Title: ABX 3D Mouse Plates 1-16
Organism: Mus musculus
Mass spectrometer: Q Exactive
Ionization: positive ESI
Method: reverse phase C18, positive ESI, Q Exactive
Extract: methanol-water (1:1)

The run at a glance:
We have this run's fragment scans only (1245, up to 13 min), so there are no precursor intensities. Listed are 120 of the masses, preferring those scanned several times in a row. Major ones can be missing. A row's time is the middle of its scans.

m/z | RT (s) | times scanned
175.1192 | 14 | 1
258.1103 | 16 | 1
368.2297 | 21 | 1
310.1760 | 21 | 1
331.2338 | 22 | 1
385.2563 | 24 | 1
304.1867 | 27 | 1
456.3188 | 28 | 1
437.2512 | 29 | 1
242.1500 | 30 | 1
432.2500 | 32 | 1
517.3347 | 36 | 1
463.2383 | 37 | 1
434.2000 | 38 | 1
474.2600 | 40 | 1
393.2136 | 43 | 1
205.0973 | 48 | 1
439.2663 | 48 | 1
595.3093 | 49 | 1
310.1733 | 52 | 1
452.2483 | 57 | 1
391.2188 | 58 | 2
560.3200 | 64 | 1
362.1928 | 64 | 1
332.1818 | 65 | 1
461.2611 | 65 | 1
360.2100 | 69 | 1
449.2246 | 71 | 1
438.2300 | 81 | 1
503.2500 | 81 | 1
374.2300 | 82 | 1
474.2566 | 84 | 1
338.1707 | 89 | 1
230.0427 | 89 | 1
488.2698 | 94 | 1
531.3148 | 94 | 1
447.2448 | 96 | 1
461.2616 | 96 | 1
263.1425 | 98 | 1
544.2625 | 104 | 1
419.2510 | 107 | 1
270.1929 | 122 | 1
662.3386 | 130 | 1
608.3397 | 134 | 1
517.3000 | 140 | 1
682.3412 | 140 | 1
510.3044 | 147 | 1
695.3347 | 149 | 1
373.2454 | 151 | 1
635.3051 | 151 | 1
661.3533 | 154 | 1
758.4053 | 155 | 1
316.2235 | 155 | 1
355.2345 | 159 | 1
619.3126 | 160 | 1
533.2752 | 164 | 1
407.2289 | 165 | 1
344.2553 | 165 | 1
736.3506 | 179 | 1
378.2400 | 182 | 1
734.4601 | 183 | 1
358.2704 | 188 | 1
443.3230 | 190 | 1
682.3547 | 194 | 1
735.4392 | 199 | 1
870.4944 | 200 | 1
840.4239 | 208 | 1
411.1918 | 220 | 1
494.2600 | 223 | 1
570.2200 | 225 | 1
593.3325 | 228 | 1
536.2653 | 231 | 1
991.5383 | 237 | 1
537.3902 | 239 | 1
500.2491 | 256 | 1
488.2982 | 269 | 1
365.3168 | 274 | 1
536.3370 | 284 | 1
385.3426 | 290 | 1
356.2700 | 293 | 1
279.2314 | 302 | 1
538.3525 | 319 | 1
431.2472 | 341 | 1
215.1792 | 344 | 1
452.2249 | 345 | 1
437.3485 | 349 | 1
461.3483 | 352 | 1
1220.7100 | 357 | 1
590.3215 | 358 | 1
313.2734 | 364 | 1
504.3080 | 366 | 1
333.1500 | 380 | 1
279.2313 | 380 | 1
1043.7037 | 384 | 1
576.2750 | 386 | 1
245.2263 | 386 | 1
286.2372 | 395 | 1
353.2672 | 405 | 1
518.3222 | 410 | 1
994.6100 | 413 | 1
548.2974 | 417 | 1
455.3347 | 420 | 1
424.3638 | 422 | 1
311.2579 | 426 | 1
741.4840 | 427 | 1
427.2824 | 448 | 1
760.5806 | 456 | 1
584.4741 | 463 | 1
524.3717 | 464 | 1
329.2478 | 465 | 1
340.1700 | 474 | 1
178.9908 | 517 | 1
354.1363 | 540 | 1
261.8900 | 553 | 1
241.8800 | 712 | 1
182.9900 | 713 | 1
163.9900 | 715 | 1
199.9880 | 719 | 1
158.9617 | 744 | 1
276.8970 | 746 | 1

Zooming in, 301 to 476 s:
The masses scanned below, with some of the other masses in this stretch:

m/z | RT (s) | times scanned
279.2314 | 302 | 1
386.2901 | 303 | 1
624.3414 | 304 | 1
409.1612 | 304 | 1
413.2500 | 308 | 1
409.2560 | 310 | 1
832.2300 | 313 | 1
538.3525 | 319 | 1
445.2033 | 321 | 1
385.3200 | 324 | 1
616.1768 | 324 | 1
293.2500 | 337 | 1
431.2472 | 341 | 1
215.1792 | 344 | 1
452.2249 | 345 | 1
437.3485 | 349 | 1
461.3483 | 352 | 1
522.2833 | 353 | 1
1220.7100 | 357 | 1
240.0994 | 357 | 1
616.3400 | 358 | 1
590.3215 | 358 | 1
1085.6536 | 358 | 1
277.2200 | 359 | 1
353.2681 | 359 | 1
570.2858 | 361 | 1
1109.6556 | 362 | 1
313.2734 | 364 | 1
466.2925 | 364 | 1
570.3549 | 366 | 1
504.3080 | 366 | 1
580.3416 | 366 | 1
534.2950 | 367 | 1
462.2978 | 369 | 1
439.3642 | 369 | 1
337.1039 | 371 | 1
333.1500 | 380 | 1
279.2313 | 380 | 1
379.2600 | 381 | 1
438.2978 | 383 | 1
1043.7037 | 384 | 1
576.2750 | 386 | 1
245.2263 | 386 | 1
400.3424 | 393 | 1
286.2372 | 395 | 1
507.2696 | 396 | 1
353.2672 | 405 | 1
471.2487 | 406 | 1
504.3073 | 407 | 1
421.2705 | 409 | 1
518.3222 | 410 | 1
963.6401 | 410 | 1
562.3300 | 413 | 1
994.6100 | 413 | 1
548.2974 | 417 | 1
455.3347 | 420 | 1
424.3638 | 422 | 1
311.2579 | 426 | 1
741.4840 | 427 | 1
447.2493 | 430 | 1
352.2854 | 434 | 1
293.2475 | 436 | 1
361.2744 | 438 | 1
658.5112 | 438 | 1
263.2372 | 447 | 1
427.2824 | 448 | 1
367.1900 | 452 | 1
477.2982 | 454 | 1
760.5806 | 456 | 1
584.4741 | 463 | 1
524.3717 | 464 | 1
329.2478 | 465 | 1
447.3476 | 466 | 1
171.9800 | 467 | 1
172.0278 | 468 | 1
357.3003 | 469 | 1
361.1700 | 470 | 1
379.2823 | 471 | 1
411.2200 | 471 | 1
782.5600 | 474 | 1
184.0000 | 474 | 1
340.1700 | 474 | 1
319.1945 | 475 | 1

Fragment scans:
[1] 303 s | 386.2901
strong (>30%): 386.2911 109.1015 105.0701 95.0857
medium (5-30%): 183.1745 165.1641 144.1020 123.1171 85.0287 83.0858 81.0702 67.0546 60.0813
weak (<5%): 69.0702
A weak lead: CAR 14:1;O, C21H39NO5, [M+H]+.
Annotated peaks:
- 386.2911: C21H40NO5+ (precursor)
- 183.1745: C12H23O+
- 165.1641: C12H21+
- 144.1020: C7H14NO2+
- 123.1171: C9H15+
- 109.1015: C8H13+
- 105.0701: C8H9+
- 95.0857: C7H11+
- 85.0287: C4H5O2+
- 83.0858: C6H11+
- 81.0702: C6H9+
- 69.0702: C5H9+
- 67.0546: C5H7+
- 60.0813: C3H10N+

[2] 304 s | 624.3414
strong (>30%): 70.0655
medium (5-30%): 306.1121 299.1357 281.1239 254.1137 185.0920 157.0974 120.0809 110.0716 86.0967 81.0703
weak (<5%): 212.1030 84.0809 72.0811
Low-mass fragments fit 157.0974 C7H13N2O2+, 120.0809 C8H10N+, 110.0716 C5H8N3+, 86.0967 C5H12N+, 81.0703 C6H9+, 70.0655 C4H8N+.

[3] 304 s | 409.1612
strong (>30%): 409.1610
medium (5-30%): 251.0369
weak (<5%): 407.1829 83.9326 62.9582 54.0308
Ion formula probably C22H26NaO6+. A better scan would help confirm this.

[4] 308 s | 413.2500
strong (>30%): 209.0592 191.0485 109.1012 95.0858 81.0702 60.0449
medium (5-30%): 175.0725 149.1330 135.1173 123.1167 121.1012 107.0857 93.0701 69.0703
Low-mass fragments fit 149.1330 C11H17+, 135.1173 C10H15+, 123.1167 C9H15+, 121.1012 C9H13+, 109.1012 C8H13+, 107.0857 C8H11+, 95.0858 C7H11+, 93.0701 C7H9+, 81.0702 C6H9+, 69.0703 C5H9+, 60.0449 C2H6NO+.

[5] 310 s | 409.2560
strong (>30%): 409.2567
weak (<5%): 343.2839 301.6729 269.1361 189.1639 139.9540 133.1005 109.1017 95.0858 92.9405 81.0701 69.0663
Ion formula probably C21H38NaO6+. This ion alone may not settle the call.
Annotated peaks:
- 409.2567: C21H38NaO6+ (precursor)
- 269.1361: C12H22NaO5+
- 189.1639: C14H21+
- 133.1005: C10H13+
- 109.1017: C8H13+
- 95.0858: C7H11+
- 81.0701: C6H9+

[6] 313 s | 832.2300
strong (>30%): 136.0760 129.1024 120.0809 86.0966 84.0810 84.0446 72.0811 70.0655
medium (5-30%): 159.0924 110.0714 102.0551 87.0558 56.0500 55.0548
Low-mass fragments fit 159.0924 C10H11N2+, 136.0760 C8H10NO+, 120.0809 C8H10N+, 110.0714 C5H8N3+, 102.0551 C4H8NO2+, 87.0558 C3H7N2O+, 86.0966 C5H12N+, 84.0810 C5H10N+, 84.0446 C4H6NO+, 72.0811 C4H10N+, 70.0655 C4H8N+, 56.0500 C3H6N+, 55.0548 C4H7+.

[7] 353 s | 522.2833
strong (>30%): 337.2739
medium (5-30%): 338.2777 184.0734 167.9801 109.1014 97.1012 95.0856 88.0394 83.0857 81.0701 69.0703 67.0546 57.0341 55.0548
A weak lead: LPS 18:2, C24H44NO9P, [M+H]+.
Annotated peaks:
- 337.2739: C21H37O3+
- 184.0734: C5H15NO4P+
- 109.1014: C8H13+
- 97.1012: C7H13+
- 95.0856: C7H11+
- 88.0394: C3H6NO2+
- 83.0857: C6H11+
- 81.0701: C6H9+
- 69.0703: C5H9+
- 67.0546: C5H7+
- 57.0341: C3H5O+
- 55.0548: C4H7+

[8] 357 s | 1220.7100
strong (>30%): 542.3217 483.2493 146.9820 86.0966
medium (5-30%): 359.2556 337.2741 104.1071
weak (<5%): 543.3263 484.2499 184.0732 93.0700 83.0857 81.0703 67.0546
Low-mass fragments fit 104.1071 C5H14NO+, 86.0966 C5H12N+.

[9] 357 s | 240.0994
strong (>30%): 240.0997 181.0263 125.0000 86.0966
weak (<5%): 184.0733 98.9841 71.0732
[M]+ of C8H19NO5P; a weak lead is C[N+](C)(C)CCOP(=O)(O)OCCC=O or something close to it.
Annotated peaks:
- 240.0997: C8H19NO5P+ (precursor)
- 181.0263: C5H10O5P+ (loss of C3H9N)
- 125.0000: C2H6O4P+
- 98.9841: H4O4P+
- 86.0966: C5H12N+

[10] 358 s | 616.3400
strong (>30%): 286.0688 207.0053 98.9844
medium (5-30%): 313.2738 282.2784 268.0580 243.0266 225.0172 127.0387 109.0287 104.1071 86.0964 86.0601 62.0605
Low-mass fragments fit 109.0287 C6H5O2+, 104.1071 C5H14NO+, 86.0964 C5H12N+, 86.0601 C4H8NO+, 62.0605 C2H8NO+.

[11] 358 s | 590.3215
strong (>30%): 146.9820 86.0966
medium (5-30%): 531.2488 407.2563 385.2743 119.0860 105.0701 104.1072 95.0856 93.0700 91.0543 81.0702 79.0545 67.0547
A weak lead: LPC 22:6, C30H50NO7P, [M+Na]+.
Annotated peaks:
- 531.2488: C27H41NaO7P+ (loss of C3H9N)
- 385.2743: C25H37O3+
- 146.9820: C2H5NaO4P+
- 119.0860: C9H11+
- 105.0701: C8H9+
- 104.1072: C5H14NO+
- 95.0856: C7H11+
- 93.0700: C7H9+
- 91.0543: C7H7+
- 86.0966: C5H12N+
- 81.0702: C6H9+
- 79.0545: C6H7+
- 67.0547: C5H7+

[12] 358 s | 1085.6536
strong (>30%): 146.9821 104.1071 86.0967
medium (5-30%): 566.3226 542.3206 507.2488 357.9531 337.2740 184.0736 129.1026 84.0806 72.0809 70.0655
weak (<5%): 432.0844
A weak lead: LPC 19:3, C27H50NO7P, [2M+Na]+. This ion alone may not settle the call.
Annotated peaks:
- 146.9821: C2H5NaO4P+
- 104.1071: C5H14NO+
- 86.0967: C5H12N+
- 84.0806: C5H10N+
- 72.0809: C4H10N+
- 70.0655: C4H8N+

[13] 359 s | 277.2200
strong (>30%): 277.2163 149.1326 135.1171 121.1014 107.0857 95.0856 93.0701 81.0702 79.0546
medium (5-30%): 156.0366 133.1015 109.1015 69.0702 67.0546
Low-mass fragments fit 69.0702 C5H9+, 67.0546 C5H7+. Tentative formulas, best first: C15H33O2S+ 0.24.

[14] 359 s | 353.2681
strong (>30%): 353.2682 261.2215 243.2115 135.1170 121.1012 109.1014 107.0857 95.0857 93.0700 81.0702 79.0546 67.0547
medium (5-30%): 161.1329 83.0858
A weak lead: MG 18:3, C21H36O4, [M+H]+.
Annotated peaks:
- 353.2682: C21H37O4+ (precursor)
- 261.2215: C18H29O+ (loss of C3H8O3)
- 243.2115: C18H27+
- 161.1329: C12H17+
- 135.1170: C10H15+
- 121.1012: C9H13+
- 109.1014: C8H13+
- 107.0857: C8H11+
- 95.0857: C7H11+
- 93.0700: C7H9+
- 83.0858: C6H11+
- 81.0702: C6H9+
- 79.0546: C6H7+
- 67.0547: C5H7+

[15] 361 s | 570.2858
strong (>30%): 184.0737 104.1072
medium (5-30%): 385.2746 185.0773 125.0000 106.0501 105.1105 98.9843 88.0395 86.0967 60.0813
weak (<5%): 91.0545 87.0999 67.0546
Low-mass fragments fit 106.0501 C3H8NO3+, 104.1072 C5H14NO+, 88.0395 C3H6NO2+, 86.0967 C5H12N+, 60.0813 C3H10N+.

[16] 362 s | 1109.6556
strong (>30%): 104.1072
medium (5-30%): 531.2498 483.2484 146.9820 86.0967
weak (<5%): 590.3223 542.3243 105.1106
Ion formula probably C56H100N2NaO14P2+.
Annotated peaks:
- 146.9820: C2H5NaO4P+
- 104.1072: C5H14NO+
- 86.0967: C5H12N+

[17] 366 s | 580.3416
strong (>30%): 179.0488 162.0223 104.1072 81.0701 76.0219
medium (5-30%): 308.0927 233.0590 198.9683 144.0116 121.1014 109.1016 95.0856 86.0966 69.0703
[M+H]+ of C30H49N3O6S; a weak lead is CC(C)=CCCC(C)=CCCC(C)=CCCC(C)=CCSCC(NC(=O)CCC(N)C(=O)O)C(=O)NCC(=O)O or something close to it.
Annotated peaks:
- 233.0590: C8H13N2O4S+
- 162.0223: C5H8NO3S+
- 144.0116: C5H6NO2S+
- 121.1014: C9H13+
- 109.1016: C8H13+
- 104.1072: C5H14NO+
- 95.0856: C7H11+
- 86.0966: C5H12N+
- 81.0701: C6H9+
- 76.0219: C2H6NS+
- 69.0703: C5H9+

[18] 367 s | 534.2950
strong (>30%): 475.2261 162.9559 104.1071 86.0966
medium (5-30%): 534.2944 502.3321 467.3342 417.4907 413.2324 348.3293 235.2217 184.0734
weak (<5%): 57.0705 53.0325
Likely formula C24H50NO7P ([M+K]+, ion C24H50KNO7P+). Likely class: Glycerophospholipids.
Annotated peaks:
- 534.2944: C24H50KNO7P+ (precursor)
- 162.9559: C2H5KO4P+
- 104.1071: C5H14NO+
- 86.0966: C5H12N+
- 57.0705: C4H9+

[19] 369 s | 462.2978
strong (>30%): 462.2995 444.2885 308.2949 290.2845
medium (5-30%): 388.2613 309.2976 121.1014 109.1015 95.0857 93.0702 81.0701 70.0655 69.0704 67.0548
Likely the lipid LPE O-18:3 (C23H44NO6P, [M+H]+).
Annotated peaks:
- 462.2995: C23H45NO6P+ (precursor)
- 444.2885: C23H43NO5P+ (loss of H2O)
- 388.2613: C20H39NO4P+ (loss of C3H6O2)
- 308.2949: C20H38NO+
- 290.2845: C20H36N+
- 121.1014: C9H13+
- 109.1015: C8H13+
- 95.0857: C7H11+
- 93.0702: C7H9+
- 81.0701: C6H9+
- 70.0655: C4H8N+
- 69.0704: C5H9+
- 67.0548: C5H7+

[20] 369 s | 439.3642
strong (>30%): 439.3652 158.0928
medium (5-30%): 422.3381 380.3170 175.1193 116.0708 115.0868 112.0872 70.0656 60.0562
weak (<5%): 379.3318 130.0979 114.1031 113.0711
A weak lead: FA 18:1 amide of arginine, C24H46N4O3, [M+H]+.
Annotated peaks:
- 439.3652: C24H47N4O3+ (precursor)
- 422.3381: C24H44N3O3+ (loss of NH3)
- 380.3170: C23H42NO3+ (loss of CH5N3)
- 379.3318: C23H43N2O2+ (loss of CH4N2O)
- 175.1193: C6H15N4O2+
- 158.0928: C6H12N3O2+
- 130.0979: C5H12N3O+
- 116.0708: C5H10NO2+
- 115.0868: C5H11N2O+
- 114.1031: C5H12N3+
- 113.0711: C5H9N2O+
- 112.0872: C5H10N3+
- 70.0656: C4H8N+

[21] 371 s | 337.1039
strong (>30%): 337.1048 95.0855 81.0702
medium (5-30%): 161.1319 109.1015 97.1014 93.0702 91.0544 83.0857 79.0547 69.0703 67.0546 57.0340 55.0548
Likely formula C18H18O5 ([M+Na]+, ion C18H18NaO5+).
Annotated peaks:
- 337.1048: C18H18NaO5+ (precursor)
- 109.1015: C8H13+
- 97.1014: C7H13+
- 95.0855: C7H11+
- 93.0702: C7H9+
- 91.0544: C7H7+
- 83.0857: C6H11+
- 81.0702: C6H9+
- 79.0547: C6H7+
- 69.0703: C5H9+
- 67.0546: C5H7+
- 57.0340: C3H5O+
- 55.0548: C4H7+

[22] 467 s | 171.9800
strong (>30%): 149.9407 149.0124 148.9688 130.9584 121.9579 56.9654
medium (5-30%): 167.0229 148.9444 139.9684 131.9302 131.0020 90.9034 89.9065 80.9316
Likely inorganic or metal-containing ion.

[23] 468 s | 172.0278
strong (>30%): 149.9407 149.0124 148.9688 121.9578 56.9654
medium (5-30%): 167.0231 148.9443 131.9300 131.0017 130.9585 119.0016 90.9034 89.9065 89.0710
Likely inorganic or metal-containing ion.

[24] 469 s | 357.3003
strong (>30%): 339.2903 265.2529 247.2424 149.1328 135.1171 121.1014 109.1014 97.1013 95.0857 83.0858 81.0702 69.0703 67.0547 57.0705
A weak lead: MG 18:1, C21H40O4, [M+H]+.
Annotated peaks:
- 339.2903: C21H39O3+ (loss of H2O)
- 265.2529: C18H33O+ (loss of C3H8O3)
- 247.2424: C18H31+
- 149.1328: C11H17+
- 135.1171: C10H15+
- 121.1014: C9H13+
- 109.1014: C8H13+
- 97.1013: C7H13+
- 95.0857: C7H11+
- 83.0858: C6H11+
- 81.0702: C6H9+
- 69.0703: C5H9+
- 67.0547: C5H7+
- 57.0705: C4H9+

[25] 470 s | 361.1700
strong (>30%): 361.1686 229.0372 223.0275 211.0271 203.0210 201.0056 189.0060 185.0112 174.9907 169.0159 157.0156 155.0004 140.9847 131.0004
Probably not a sample metabolite as such: nickel adduct ion, NiC17H35O2S+.

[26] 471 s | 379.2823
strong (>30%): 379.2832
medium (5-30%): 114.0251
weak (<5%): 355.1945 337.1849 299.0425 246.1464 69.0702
Elutes with scan 24, and together they fit one molecule, C21H40O4, as [M+H]+ there and [M+Na]+ here. So this ion is probably C21H40NaO4+.

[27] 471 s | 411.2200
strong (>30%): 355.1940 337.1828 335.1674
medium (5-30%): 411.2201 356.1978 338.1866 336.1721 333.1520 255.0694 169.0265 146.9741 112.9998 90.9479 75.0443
Low-mass fragments fit 75.0443 C3H7O2+.

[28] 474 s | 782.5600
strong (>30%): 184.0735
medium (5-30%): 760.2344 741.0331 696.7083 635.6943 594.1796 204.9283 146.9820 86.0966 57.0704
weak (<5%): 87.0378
Low-mass fragments fit 86.0966 C5H12N+, 57.0704 C4H9+.

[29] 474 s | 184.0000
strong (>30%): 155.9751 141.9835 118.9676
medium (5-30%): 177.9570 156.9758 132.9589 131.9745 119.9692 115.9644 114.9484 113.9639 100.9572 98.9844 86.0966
Likely inorganic or metal-containing ion.

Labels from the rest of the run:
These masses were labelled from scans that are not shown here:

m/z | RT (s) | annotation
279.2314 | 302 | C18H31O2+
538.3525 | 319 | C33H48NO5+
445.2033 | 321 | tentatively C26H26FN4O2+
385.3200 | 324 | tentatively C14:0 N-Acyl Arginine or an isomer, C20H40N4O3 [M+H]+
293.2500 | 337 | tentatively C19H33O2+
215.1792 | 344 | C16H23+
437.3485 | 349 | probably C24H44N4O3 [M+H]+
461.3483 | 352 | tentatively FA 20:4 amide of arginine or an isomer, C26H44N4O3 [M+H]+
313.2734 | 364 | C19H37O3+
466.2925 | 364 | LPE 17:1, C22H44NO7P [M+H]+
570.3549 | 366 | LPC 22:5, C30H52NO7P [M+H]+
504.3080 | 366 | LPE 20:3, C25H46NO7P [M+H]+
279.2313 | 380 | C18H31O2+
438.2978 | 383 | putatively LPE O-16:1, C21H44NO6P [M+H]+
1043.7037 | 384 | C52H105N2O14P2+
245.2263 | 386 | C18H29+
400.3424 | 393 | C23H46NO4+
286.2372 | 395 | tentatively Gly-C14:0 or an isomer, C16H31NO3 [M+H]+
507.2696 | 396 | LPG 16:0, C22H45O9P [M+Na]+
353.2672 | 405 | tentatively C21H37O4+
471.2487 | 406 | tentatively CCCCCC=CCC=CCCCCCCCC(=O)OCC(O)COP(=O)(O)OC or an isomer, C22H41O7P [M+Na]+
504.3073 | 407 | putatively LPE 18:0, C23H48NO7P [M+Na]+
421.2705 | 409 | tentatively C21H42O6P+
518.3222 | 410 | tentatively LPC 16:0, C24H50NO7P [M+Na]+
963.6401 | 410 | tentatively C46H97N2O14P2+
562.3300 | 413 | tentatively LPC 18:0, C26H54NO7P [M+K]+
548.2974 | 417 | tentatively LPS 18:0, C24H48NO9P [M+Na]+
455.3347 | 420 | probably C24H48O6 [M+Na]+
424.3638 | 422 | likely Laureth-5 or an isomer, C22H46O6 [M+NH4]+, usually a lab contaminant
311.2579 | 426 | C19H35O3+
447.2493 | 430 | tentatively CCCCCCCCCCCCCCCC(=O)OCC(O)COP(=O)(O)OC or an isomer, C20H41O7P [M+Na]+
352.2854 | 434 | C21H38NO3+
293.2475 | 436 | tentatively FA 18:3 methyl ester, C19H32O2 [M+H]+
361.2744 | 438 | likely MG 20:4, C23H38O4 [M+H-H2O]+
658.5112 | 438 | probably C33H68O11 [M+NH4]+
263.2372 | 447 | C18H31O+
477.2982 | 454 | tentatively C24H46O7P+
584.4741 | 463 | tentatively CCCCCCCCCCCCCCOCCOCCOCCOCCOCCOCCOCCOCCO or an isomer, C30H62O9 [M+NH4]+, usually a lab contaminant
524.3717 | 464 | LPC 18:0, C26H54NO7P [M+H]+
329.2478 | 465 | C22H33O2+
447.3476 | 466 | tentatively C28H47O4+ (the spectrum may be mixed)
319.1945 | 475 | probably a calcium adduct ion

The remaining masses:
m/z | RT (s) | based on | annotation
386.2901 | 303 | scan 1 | tentatively CAR 14:1;O, C21H39NO5 [M+H]+
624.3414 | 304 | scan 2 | not assigned
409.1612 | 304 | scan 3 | tentatively C22H26NaO6+
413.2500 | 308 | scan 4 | not assigned
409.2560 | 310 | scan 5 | tentatively C21H38NaO6+
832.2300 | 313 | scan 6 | not assigned
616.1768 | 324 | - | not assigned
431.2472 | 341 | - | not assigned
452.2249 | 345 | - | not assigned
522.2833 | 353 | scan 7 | tentatively LPS 18:2, C24H44NO9P [M+H]+
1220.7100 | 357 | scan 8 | not assigned
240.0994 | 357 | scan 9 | tentatively C[N+](C)(C)CCOP(=O)(O)OCCC=O or an isomer, C8H19NO5P [M]+
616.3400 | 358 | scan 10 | not assigned
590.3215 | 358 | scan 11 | tentatively LPC 22:6, C30H50NO7P [M+Na]+
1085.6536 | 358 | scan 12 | tentatively LPC 19:3, C27H50NO7P [2M+Na]+
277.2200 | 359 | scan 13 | not assigned
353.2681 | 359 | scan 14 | tentatively MG 18:3, C21H36O4 [M+H]+
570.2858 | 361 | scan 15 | not assigned
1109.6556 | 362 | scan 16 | tentatively C56H100N2NaO14P2+
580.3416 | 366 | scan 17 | tentatively CC(C)=CCCC(C)=CCCC(C)=CCCC(C)=CCSCC(NC(=O)CCC(N)C(=O)O)C(=O)NCC(=O)O or an isomer, C30H49N3O6S [M+H]+
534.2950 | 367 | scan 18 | probably C24H50NO7P [M+K]+
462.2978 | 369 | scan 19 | likely LPE O-18:3, C23H44NO6P [M+H]+
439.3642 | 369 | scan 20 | tentatively FA 18:1 amide of arginine, C24H46N4O3 [M+H]+
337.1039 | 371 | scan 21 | probably C18H18O5 [M+Na]+
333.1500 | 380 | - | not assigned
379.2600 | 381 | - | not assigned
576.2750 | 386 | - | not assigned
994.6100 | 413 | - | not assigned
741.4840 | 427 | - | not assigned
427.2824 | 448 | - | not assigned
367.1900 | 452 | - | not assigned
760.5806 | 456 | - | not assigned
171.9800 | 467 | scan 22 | probably an inorganic or metal-containing ion
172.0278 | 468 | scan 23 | probably an inorganic or metal-containing ion
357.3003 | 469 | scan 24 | tentatively MG 18:1, C21H40O4 [M+H]+
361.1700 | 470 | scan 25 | probably a nickel adduct ion
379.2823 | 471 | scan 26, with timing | probably [M+Na]+ of the molecule that gives 357.3003 (tentatively MG 18:1)
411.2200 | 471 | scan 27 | not assigned
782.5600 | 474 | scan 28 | not assigned
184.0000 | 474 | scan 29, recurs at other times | probably an inorganic or metal-containing ion (perhaps background, or a peak's tail)
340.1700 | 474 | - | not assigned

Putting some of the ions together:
- At 469 s, 2 masses probably come from one molecule, tentatively MG 18:1 (C21H40O4): 357.3003 [M+H]+ and 379.2823 [M+Na]+.